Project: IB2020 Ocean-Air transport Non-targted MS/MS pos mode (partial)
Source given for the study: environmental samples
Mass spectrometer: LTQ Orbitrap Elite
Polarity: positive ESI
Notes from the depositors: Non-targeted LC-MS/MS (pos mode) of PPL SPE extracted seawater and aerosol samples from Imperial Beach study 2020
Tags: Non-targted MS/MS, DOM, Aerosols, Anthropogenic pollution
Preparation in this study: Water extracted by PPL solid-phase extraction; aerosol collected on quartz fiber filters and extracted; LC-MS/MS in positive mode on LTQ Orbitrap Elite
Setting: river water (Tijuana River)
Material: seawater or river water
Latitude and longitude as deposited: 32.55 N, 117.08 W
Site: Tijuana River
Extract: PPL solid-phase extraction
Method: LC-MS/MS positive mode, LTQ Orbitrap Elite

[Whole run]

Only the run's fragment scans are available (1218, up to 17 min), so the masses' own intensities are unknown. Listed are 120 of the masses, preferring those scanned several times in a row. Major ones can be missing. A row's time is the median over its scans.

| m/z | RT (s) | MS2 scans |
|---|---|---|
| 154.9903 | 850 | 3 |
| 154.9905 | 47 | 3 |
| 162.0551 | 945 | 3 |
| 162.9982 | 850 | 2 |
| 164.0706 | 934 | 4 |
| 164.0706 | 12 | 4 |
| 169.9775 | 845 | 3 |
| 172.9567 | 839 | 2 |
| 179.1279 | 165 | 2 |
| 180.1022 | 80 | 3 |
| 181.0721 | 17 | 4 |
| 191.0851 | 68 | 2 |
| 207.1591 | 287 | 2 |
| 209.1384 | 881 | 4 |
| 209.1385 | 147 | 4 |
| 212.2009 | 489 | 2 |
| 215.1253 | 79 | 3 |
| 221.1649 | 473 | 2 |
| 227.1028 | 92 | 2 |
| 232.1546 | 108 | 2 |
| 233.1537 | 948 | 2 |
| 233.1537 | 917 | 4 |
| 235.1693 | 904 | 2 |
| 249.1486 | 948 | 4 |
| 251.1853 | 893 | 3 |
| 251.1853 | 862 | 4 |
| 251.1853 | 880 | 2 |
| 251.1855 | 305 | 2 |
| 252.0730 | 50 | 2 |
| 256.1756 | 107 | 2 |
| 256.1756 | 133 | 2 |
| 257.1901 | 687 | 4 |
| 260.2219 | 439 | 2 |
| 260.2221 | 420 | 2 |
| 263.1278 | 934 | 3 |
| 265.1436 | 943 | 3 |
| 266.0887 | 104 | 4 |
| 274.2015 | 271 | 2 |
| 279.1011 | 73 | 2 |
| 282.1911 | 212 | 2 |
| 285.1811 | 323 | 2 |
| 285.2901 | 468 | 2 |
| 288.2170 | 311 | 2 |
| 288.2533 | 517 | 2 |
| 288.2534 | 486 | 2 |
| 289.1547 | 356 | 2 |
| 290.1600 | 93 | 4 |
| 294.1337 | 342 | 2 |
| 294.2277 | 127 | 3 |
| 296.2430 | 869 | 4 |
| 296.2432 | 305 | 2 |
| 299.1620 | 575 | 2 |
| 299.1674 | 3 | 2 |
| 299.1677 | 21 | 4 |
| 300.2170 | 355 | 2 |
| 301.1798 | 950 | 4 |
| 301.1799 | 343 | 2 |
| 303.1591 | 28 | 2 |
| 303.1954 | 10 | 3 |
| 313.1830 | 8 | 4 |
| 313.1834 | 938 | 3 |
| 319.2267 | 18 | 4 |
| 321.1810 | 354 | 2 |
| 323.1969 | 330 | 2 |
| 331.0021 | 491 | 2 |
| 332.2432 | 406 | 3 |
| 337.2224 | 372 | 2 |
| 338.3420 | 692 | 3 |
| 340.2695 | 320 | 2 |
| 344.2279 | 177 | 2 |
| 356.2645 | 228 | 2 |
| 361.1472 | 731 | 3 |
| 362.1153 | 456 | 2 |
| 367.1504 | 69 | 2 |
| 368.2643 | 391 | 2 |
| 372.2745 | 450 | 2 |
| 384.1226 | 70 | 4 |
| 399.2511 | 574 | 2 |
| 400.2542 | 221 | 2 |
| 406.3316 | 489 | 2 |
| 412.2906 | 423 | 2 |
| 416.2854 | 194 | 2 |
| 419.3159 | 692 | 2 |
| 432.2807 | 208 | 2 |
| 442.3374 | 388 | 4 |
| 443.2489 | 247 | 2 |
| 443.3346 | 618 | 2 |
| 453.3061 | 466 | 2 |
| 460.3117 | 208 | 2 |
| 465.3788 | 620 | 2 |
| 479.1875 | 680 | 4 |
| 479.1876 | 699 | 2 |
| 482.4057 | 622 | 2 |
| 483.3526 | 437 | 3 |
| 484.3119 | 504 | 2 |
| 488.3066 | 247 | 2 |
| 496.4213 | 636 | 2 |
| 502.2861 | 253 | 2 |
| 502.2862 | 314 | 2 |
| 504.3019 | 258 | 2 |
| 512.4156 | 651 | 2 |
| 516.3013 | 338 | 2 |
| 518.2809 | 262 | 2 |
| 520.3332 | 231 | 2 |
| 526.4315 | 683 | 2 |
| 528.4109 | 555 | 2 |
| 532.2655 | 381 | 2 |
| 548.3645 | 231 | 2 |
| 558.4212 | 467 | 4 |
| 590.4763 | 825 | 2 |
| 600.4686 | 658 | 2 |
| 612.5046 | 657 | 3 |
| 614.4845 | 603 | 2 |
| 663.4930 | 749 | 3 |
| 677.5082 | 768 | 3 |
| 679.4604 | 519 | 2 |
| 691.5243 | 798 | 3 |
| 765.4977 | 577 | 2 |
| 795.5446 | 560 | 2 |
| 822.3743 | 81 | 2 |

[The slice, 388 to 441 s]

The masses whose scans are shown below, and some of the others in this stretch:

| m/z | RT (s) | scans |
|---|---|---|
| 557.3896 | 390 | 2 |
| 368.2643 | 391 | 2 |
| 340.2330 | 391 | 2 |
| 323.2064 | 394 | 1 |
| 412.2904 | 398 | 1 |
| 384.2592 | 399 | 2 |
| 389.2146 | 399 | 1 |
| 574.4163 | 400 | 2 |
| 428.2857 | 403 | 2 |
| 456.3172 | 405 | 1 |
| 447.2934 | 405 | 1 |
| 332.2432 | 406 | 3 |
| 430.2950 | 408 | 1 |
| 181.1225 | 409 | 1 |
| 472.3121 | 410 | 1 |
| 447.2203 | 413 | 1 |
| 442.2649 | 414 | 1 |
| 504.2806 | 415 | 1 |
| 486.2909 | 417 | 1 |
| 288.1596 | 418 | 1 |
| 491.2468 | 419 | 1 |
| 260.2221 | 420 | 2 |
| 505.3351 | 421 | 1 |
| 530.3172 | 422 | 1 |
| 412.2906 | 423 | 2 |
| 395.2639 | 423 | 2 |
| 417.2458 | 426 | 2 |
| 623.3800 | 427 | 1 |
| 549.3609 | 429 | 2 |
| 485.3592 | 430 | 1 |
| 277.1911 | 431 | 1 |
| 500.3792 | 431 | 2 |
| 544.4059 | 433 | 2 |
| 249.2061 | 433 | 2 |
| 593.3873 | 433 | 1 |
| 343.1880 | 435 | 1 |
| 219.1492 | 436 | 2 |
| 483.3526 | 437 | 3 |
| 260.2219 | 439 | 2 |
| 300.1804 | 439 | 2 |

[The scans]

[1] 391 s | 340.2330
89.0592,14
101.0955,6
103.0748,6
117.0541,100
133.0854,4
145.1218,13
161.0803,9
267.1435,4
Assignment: [M+NH4]+ of C15H30O7, probably CCCCOCCOCCOCCOCCOCC(=O)OC. Confidence 0.73. Class: Carboxylic acids and derivatives.
Peaks:
  89.0592 C4H9O2+
  101.0955 C6H13O+ from *CCOCCCC
  103.0748 C5H11O2+
  117.0541 C5H9O3+ from *CCOCC(=O)OC
  133.0854 C6H13O3+
  145.1218 C8H17O2+ from *CCOCCOCCCC
  161.0803 C7H13O4+ from *CCOCCOCC(=O)OC
  267.1435 C11H23O7+ from *OCCOCCOCCOCCOCC(=O)OC
Ranked candidates for C15H30O7 [M+NH4]+:
  CCCCOCCOCCOCCOCCOCC(=O)OC, p=0.73
  none of these, p=0.27

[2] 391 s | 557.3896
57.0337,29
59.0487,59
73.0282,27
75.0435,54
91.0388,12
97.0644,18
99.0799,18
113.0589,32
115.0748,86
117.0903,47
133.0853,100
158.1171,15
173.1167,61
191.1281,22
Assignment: Ion C27H57O11+, likely [M+H]+ of C27H56O11; structure open. Confidence 0.94.
Peaks:
  57.0337 C3H5O+
  59.0487 C3H7O+
  73.0282 C3H5O2+
  75.0435 C3H7O2+
  91.0388 C3H7O3+
  97.0644 C6H9O+
  99.0799 C6H11O+
  113.0589 C6H9O2+
  115.0748 C6H11O2+
  117.0903 C6H13O2+
  133.0853 C6H13O3+
  173.1167 C9H17O3+

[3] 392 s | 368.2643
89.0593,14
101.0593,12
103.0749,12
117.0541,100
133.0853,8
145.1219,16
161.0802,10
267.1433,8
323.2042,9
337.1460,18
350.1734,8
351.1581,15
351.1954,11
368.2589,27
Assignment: Ion C17H38NO7+, likely [M+NH4]+ of C17H34O7; structure open. Confidence 0.96.
Peaks:
  89.0593 C4H9O2+
  101.0593 C5H9O2+
  103.0749 C5H11O2+
  117.0541 C5H9O3+
  133.0853 C6H13O3+
  145.1219 C8H17O2+
  161.0802 C7H13O4+
  267.1433 C11H23O7+
  323.2042 C15H31O7+
  368.2589 precursor
Ranked candidates for C17H34O7 [M+NH4]+:
  CCCCOCCOCCOCCOCCOCCC(=O)OCC, p=0.32
  CCCCCCOCCOCCOCCOCCOCC(=O)OC, p=0.20
  none of these, p=0.48

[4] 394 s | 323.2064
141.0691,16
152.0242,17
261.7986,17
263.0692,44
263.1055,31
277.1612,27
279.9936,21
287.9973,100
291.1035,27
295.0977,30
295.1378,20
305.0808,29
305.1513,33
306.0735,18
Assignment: Ion formula C15H31O7+; adduct and structure open. Another ion of the same compound would help confirm this.

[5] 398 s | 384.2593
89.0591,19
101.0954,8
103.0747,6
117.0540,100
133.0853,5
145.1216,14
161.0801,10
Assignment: [M+NH4]+ of C17H34O8, probably CCCCOCCOCCOCCOCCOCCOCC(=O)OC. Confidence 0.74.
Peaks:
  89.0591 C4H9O2+
  101.0954 C6H13O+ from *CCOCCCC
  103.0747 C5H11O2+
  117.0540 C5H9O3+ from *CCOCC(=O)OC
  133.0853 C6H13O3+
  145.1216 C8H17O2+ from *CCOCCOCCCC
  161.0801 C7H13O4+ from *CCOCCOCC(=O)OC
Ranked candidates for C17H34O8 [M+NH4]+:
  CCCCOCCOCCOCCOCCOCCOCC(=O)OC, p=0.74
  none of these, p=0.26

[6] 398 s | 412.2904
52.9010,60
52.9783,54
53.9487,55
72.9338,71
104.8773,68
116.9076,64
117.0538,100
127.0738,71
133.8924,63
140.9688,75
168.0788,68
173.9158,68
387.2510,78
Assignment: Ion formula C19H42NO8+; adduct and structure open. A better scan would help confirm this.

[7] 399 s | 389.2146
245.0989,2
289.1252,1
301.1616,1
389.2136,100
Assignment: Comes out with scan 5, and the two masses fit one molecule, C17H34O8, as [M+NH4]+ there and [M+Na]+ here. So this ion is probably C17H34NaO8+.
Peaks:
  245.0989 C9H18NaO6+
  289.1252 C11H22NaO7+
  301.1616 C13H26NaO6+
  389.2136 precursor

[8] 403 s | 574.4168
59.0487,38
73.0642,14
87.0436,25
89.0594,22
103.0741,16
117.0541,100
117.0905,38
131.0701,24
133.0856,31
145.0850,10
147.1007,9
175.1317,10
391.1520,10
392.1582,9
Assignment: Ion C27H60NO11+, likely [M+NH4]+ of C27H56O11; structure open. Confidence 0.79.
Peaks:
  59.0487 C3H7O+
  73.0642 C4H9O+
  87.0436 C4H7O2+
  89.0594 C4H9O2+
  103.0741 C5H11O2+
  117.0541 C5H9O3+
  117.0905 C6H13O2+
  131.0701 C6H11O3+
  133.0856 C6H13O3+
  145.0850 C7H13O3+
  147.1007 C7H15O3+
  175.1317 C9H19O3+

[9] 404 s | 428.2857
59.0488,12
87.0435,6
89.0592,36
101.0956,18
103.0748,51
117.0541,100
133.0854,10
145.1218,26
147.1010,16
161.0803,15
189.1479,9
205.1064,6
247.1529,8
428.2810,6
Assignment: [M+NH4]+ of C19H38O9; best candidate, uncertain: CCCCOCCOCCOCCOCCOCCOCCOCC(=O)OC. Confidence 0.51. Class: Carboxylic acids and derivatives.
Peaks:
  59.0488 C3H7O+
  87.0435 C4H7O2+
  89.0592 C4H9O2+
  101.0956 C6H13O+
  103.0748 C5H11O2+
  117.0541 C5H9O3+
  133.0854 C6H13O3+
  145.1218 C8H17O2+
  147.1010 C7H15O3+
  161.0803 C7H13O4+
  189.1479 C10H21O3+
  205.1064 C9H17O5+
  428.2810 precursor
Ranked candidates for C19H38O9 [M+NH4]+:
  CCCCOCCOCCOCCOCCOCCOCCOCC(=O)OC, p=0.51
  CCCCOCCOCCOCCOCCOCCOCCOCCC(=O)O, p=0.10
  none of these, p=0.39

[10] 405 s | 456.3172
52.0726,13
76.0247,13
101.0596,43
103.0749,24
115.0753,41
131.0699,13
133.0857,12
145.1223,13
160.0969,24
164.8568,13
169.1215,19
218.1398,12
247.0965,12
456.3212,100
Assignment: Ion formula C21H46NO9+; adduct and structure open. A better scan would help confirm this. Confidence 0.98.
Peaks:
  101.0596 C5H9O2+
  103.0749 C5H11O2+
  115.0753 C6H11O2+
  131.0699 C6H11O3+
  133.0857 C6H13O3+
  145.1223 C8H17O2+
  160.0969 C7H14NO3+
  169.1215 C10H17O2+

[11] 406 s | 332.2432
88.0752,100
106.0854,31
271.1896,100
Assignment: Ion C17H34NO5+, likely [M+H]+ of C17H33NO5; structure open. Confidence 1.00.
Peaks:
  88.0752 C4H10NO+
  106.0854 C4H12NO2+
  271.1896 C15H27O4+
Ranked candidates for C17H33NO5 [M+H]+:
  O=C(O)CCCCCCCCCCCC(=O)OCCNCCO (in silico), p=0.21
  none of these, p=0.79

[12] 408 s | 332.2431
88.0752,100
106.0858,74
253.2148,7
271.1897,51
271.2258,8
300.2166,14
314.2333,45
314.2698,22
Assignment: Ion C17H34NO5+, likely [M+H]+ of C17H33NO5; structure open. Confidence 0.97.
Peaks:
  88.0752 C4H10NO+
  106.0858 C4H12NO2+
  253.2148 C16H29O2+
  271.1897 C15H27O4+
  271.2258 C16H31O3+
Ranked candidates for C17H33NO5 [M+H]+:
  O=C(O)CCCCCCCCCCCC(=O)OCCNCCO (in silico), p=0.21
  none of these, p=0.79

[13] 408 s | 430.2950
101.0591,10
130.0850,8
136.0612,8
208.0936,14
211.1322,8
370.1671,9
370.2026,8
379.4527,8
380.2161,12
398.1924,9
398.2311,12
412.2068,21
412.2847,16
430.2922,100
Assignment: Ion formula C26H40NO4+; adduct and structure open. A better scan would help confirm this.

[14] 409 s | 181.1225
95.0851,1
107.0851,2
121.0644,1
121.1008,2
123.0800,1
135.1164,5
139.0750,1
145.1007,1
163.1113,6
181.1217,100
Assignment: Dihydroactinidiolide, C11H16O2, [M+H]+, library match (level 2). SMILES C1(=O)C=C2C(C)(C)CCCC2(C)O1. Class: Benzofurans.
Peaks:
  95.0851 C7H11+
  107.0851 C8H11+
  121.1008 C9H13+
  123.0800 C8H11O+
  135.1164 C10H15+
  139.0750 C8H11O2+
  145.1007 C11H13+
  163.1113 C11H15O+
  181.1217 precursor

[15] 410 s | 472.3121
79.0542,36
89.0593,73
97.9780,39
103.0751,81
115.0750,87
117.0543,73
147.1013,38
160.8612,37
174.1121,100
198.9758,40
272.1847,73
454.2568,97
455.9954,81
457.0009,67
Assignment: Ion formula C21H46NO10+; adduct and structure open. A better scan would help confirm this.

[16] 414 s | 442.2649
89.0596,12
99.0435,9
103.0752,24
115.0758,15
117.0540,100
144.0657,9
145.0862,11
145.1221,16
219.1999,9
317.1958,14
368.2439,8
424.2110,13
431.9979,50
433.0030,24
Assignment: Low-mass fragments fit 145.1221 C8H17O2+, 117.0540 C5H9O3+, 103.0752 C5H11O2+, 99.0435 C5H7O2+, 89.0596 C4H9O2+.

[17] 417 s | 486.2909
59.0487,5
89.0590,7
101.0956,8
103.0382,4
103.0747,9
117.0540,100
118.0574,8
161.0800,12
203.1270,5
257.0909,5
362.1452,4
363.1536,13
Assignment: Tentative composition C21H44NO11+. This spectrum alone may not be enough to confirm it. Confidence 0.65.
Peaks:
  59.0487 C3H7O+
  89.0590 C4H9O2+
  101.0956 C6H13O+
  103.0382 C4H7O3+
  103.0747 C5H11O2+
  117.0540 C5H9O3+
  161.0800 C7H13O4+
  203.1270 C10H19O4+
Ranked candidates for C21H40O11 [M+NH4]+:
  COC(=O)COCCOCCOCCOCCOCCOCCOCC(=O)OC(C)(C)C, p=0.26
  CC(C)(C)OC(=O)COCCOCCOCCOCCOCCOCCOCCC(=O)O, p=0.06
  none of these, p=0.68

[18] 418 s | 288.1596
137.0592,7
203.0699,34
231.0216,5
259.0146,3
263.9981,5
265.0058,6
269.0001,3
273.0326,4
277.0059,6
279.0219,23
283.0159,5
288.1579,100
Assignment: Ion formula C17H22NO3+; adduct and structure open. A better scan would help confirm this.

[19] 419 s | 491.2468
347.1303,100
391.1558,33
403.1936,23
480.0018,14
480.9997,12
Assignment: Candidate ion formulas, none certain: C21H40NaO11+, score 0.54. If right, neutral C21H40O11, [M+Na]+. Assuming C21H40NaO11+: assigned product ions: 403.1936 C19H31O9+, 391.1558 C15H28NaO10+, 347.1303 C13H24NaO9+.

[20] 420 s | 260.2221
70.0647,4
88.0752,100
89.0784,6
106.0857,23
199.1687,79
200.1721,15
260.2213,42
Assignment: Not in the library, but it fragments like Lauryl diethanolamide (CCCCCCCCCCCC(=O)N(CCO)CCO) offset by -28.0313 = -C2H4. Ion C14H30NO3+, neutral C14H29NO3. Probably C2H4 fewer (chain two carbons shorter); the site is not known. The link is tentative.
Peaks:
  70.0647 C4H8N+
  88.0752 C4H10NO+
  106.0857 C4H12NO2+
  199.1687 C12H23O2+
  260.2213 precursor

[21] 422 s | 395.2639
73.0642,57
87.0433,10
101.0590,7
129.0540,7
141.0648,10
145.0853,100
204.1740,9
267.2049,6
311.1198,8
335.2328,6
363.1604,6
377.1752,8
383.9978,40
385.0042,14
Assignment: Tentative composition C19H39O8+. Another ion of the same compound would help confirm this. Confidence 0.52.
Peaks:
  73.0642 C4H9O+
  87.0433 C4H7O2+
  101.0590 C5H9O2+
  129.0540 C6H9O3+
  145.0853 C7H13O3+

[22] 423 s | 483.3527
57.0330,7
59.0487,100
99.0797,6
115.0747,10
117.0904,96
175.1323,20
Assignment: Neutral formula C24H50O9 ([M+H]+); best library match PPG (8), SMILES CC(O)COC(C)COC(C)COC(C)COC(C)COC(C)COC(C)COC(C)CO. Compound class: Organooxygen compounds.
Peaks:
  57.0330 C3H5O+
  59.0487 C3H7O+
  99.0797 C6H11O+
  115.0747 C6H11O2+
  117.0904 C6H13O2+
  175.1323 C9H19O3+

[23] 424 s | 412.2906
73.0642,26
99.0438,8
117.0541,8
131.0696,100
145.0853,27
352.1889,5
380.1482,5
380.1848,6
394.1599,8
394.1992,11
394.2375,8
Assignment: Ion C19H42NO8+, likely [M+NH4]+ of C19H38O8; structure open. A better scan would help confirm this. Confidence 0.78.
Peaks:
  73.0642 C4H9O+
  99.0438 C5H7O2+
  117.0541 C5H9O3+
  131.0696 C6H11O3+
  145.0853 C7H13O3+

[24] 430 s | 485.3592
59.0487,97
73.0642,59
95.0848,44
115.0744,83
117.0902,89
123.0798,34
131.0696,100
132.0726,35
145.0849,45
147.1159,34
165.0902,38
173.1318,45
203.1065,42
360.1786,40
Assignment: Low-mass fragments fit 173.1318 C13H17+, 165.0902 C10H13O2+, 147.1159 C11H15+, 145.0849 C7H13O3+, 131.0696 C6H11O3+, 123.0798 C8H11O+, 117.0902 C6H13O2+, 115.0744 C6H11O2+, 95.0848 C7H11+, 73.0642 C4H9O+, 59.0487 C3H7O+. Candidate ion formulas, none certain: C26H49N2O6+, score 0.38.

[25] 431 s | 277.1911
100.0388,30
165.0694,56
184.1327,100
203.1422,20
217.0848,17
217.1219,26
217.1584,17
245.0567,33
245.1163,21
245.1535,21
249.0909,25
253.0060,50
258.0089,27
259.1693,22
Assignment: Tentative composition C16H25N2O2+.

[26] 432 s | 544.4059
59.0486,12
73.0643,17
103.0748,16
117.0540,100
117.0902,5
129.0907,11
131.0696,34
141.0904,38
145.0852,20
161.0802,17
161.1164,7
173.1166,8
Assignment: Ion C26H58NO10+, likely [M+NH4]+ of C26H54O10; structure open. Confidence 0.74.
Peaks:
  59.0486 C3H7O+
  73.0643 C4H9O+
  103.0748 C5H11O2+
  117.0540 C5H9O3+
  117.0902 C6H13O2+
  129.0907 C7H13O2+
  131.0696 C6H11O3+
  141.0904 C8H13O2+
  145.0852 C7H13O3+
  161.0802 C7H13O4+
  161.1164 C8H17O3+
  173.1166 C9H17O3+

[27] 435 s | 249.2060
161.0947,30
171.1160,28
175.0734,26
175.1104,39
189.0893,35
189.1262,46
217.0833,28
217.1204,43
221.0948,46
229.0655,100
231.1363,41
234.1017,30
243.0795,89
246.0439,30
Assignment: Tentative composition C13H29O4+. This spectrum alone may not be enough to confirm it.

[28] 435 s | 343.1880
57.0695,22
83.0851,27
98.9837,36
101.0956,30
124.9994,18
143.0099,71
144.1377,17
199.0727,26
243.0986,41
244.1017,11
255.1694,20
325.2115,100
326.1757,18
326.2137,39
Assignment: Ion formula C14H32O7P+; adduct and structure open. Confidence 0.99. Class: Organic phosphoric acids and derivatives.
Peaks:
  57.0695 C4H9+
  83.0851 C6H11+
  98.9837 H4O4P+
  101.0956 C6H13O+
  124.9994 C2H6O4P+
  143.0099 C2H8O5P+
  199.0727 C6H16O5P+
  243.0986 C8H20O6P+

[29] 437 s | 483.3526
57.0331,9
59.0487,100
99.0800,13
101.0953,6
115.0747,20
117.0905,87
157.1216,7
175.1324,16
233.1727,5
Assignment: PPG (8), C24H50O9, [M+H]+, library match (level 2). SMILES CC(O)COC(C)COC(C)COC(C)COC(C)COC(C)COC(C)COC(C)CO. (Organic oxygen compounds / Organooxygen compounds).
Peaks:
  57.0331 C3H5O+
  59.0487 C3H7O+
  99.0800 C6H11O+
  101.0953 C6H13O+
  115.0747 C6H11O2+
  117.0905 C6H13O2+
  175.1324 C9H19O3+

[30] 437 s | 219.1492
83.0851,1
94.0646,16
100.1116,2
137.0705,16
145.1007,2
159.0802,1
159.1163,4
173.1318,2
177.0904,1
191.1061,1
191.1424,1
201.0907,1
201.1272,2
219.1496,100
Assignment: [M+H]+ of C13H18N2O, probably 1-cyclohexyl-3-phenylurea, O=C(Nc1ccccc1)NC1CCCCC1. Confidence 0.76. Class: Benzene and substituted derivatives.
Peaks:
  83.0851 C6H11+
  94.0646 C6H8N+
  100.1116 C6H14N+
  137.0705 C7H9N2O+
  145.1007 C11H13+
  159.0802 C11H11O+
  159.1163 C12H15+
  219.1496 precursor
Ranked candidates for C13H18N2O [M+H]+:
  1-cyclohexyl-3-phenylurea, O=C(Nc1ccccc1)NC1CCCCC1, p=0.76
  none of these, p=0.24

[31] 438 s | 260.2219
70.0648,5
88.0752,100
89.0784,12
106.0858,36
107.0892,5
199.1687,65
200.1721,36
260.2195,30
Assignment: Ion C14H30NO3+, likely [M+H]+ of C14H29NO3; structure open. Confidence 0.97. Class: Fatty Acyls.
Peaks:
  70.0648 C4H8N+
  88.0752 C4H10NO+
  106.0858 C4H12NO2+
  199.1687 C12H23O2+
  260.2195 precursor

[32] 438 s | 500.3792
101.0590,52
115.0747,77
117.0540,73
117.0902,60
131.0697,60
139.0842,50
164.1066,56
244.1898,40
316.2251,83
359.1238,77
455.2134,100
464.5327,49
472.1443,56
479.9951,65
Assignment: Tentative composition C24H54NO9+. A better scan would help confirm this.

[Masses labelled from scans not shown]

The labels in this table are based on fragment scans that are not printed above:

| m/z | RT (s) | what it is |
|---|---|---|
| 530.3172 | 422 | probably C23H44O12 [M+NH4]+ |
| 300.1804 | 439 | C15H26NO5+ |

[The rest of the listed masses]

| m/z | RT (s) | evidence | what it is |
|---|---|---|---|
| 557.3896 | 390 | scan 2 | probably C27H56O11 [M+H]+ |
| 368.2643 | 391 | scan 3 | probably C17H34O7 [M+NH4]+ |
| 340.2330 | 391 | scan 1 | likely CCCCOCCOCCOCCOCCOCC(=O)OC, C15H30O7 [M+NH4]+, usually a lab contaminant |
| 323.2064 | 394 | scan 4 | probably C15H31O7+ |
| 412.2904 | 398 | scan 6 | probably C19H42NO8+ |
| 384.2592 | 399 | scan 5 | likely CCCCOCCOCCOCCOCCOCCOCC(=O)OC, C17H34O8 [M+NH4]+, usually a lab contaminant |
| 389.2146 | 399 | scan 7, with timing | probably [M+Na]+ of the molecule that gives 384.2592 (likely CCCCOCCOCCOCCOCCOCCOCC(=O)OC), usually a lab contaminant |
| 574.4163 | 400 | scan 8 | probably C27H56O11 [M+NH4]+ |
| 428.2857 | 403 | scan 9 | tentatively CCCCOCCOCCOCCOCCOCCOCCOCC(=O)OC, C19H38O9 [M+NH4]+, usually a lab contaminant |
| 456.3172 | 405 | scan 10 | probably C21H46NO9+ |
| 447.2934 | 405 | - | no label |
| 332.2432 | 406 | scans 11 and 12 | probably C17H33NO5 [M+H]+ |
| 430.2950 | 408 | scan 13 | probably C26H40NO4+ |
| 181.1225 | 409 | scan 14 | putatively Dihydroactinidiolide, C11H16O2 [M+H]+ |
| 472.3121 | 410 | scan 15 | probably C21H46NO10+, in a PEG-type series, so probably a contaminant |
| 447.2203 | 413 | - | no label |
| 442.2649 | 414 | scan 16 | no label |
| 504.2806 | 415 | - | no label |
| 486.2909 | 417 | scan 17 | tentatively C21H44NO11+ |
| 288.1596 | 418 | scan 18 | probably C17H22NO3+ |
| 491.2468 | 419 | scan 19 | no label |
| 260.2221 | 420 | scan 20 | C14H30NO3+ |
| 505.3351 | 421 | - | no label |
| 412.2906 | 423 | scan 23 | probably C19H38O8 [M+NH4]+ |
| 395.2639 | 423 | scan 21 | tentatively C19H39O8+ |
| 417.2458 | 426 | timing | probably [M+Na]+ of the molecule that gives 412.2906 (C19H38O8) |
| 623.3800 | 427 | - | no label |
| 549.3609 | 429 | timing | probably [M+Na]+ of the molecule that gives 544.4059 (C26H54O10) |
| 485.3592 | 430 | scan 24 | no label |
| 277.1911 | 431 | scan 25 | tentatively C16H25N2O2+ |
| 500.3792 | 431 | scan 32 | tentatively C24H54NO9+ |
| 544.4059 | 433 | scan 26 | probably C26H54O10 [M+NH4]+ |
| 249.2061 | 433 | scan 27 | tentatively C13H29O4+ |
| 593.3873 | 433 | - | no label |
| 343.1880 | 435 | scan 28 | C14H32O7P+ |
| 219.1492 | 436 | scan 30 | likely 1-cyclohexyl-3-phenylurea, C13H18N2O [M+H]+ |
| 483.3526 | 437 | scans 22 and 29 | putatively PPG (8), C24H50O9 [M+H]+, usually a lab contaminant |
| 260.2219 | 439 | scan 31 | probably C14H29NO3 [M+H]+ |

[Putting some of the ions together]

- At 399 s, 2 masses probably come from one molecule, likely CCCCOCCOCCOCCOCCOCCOCC(=O)OC (C17H34O8), usually a lab contaminant: 384.2592 [M+NH4]+ and 389.2146 [M+Na]+.
- At 423 s, 2 masses probably come from one molecule, C19H38O8: 412.2906 [M+NH4]+ and 417.2458 [M+Na]+.
- At 433 s, 2 masses probably come from one molecule, C26H54O10: 544.4059 [M+NH4]+ and 549.3609 [M+Na]+.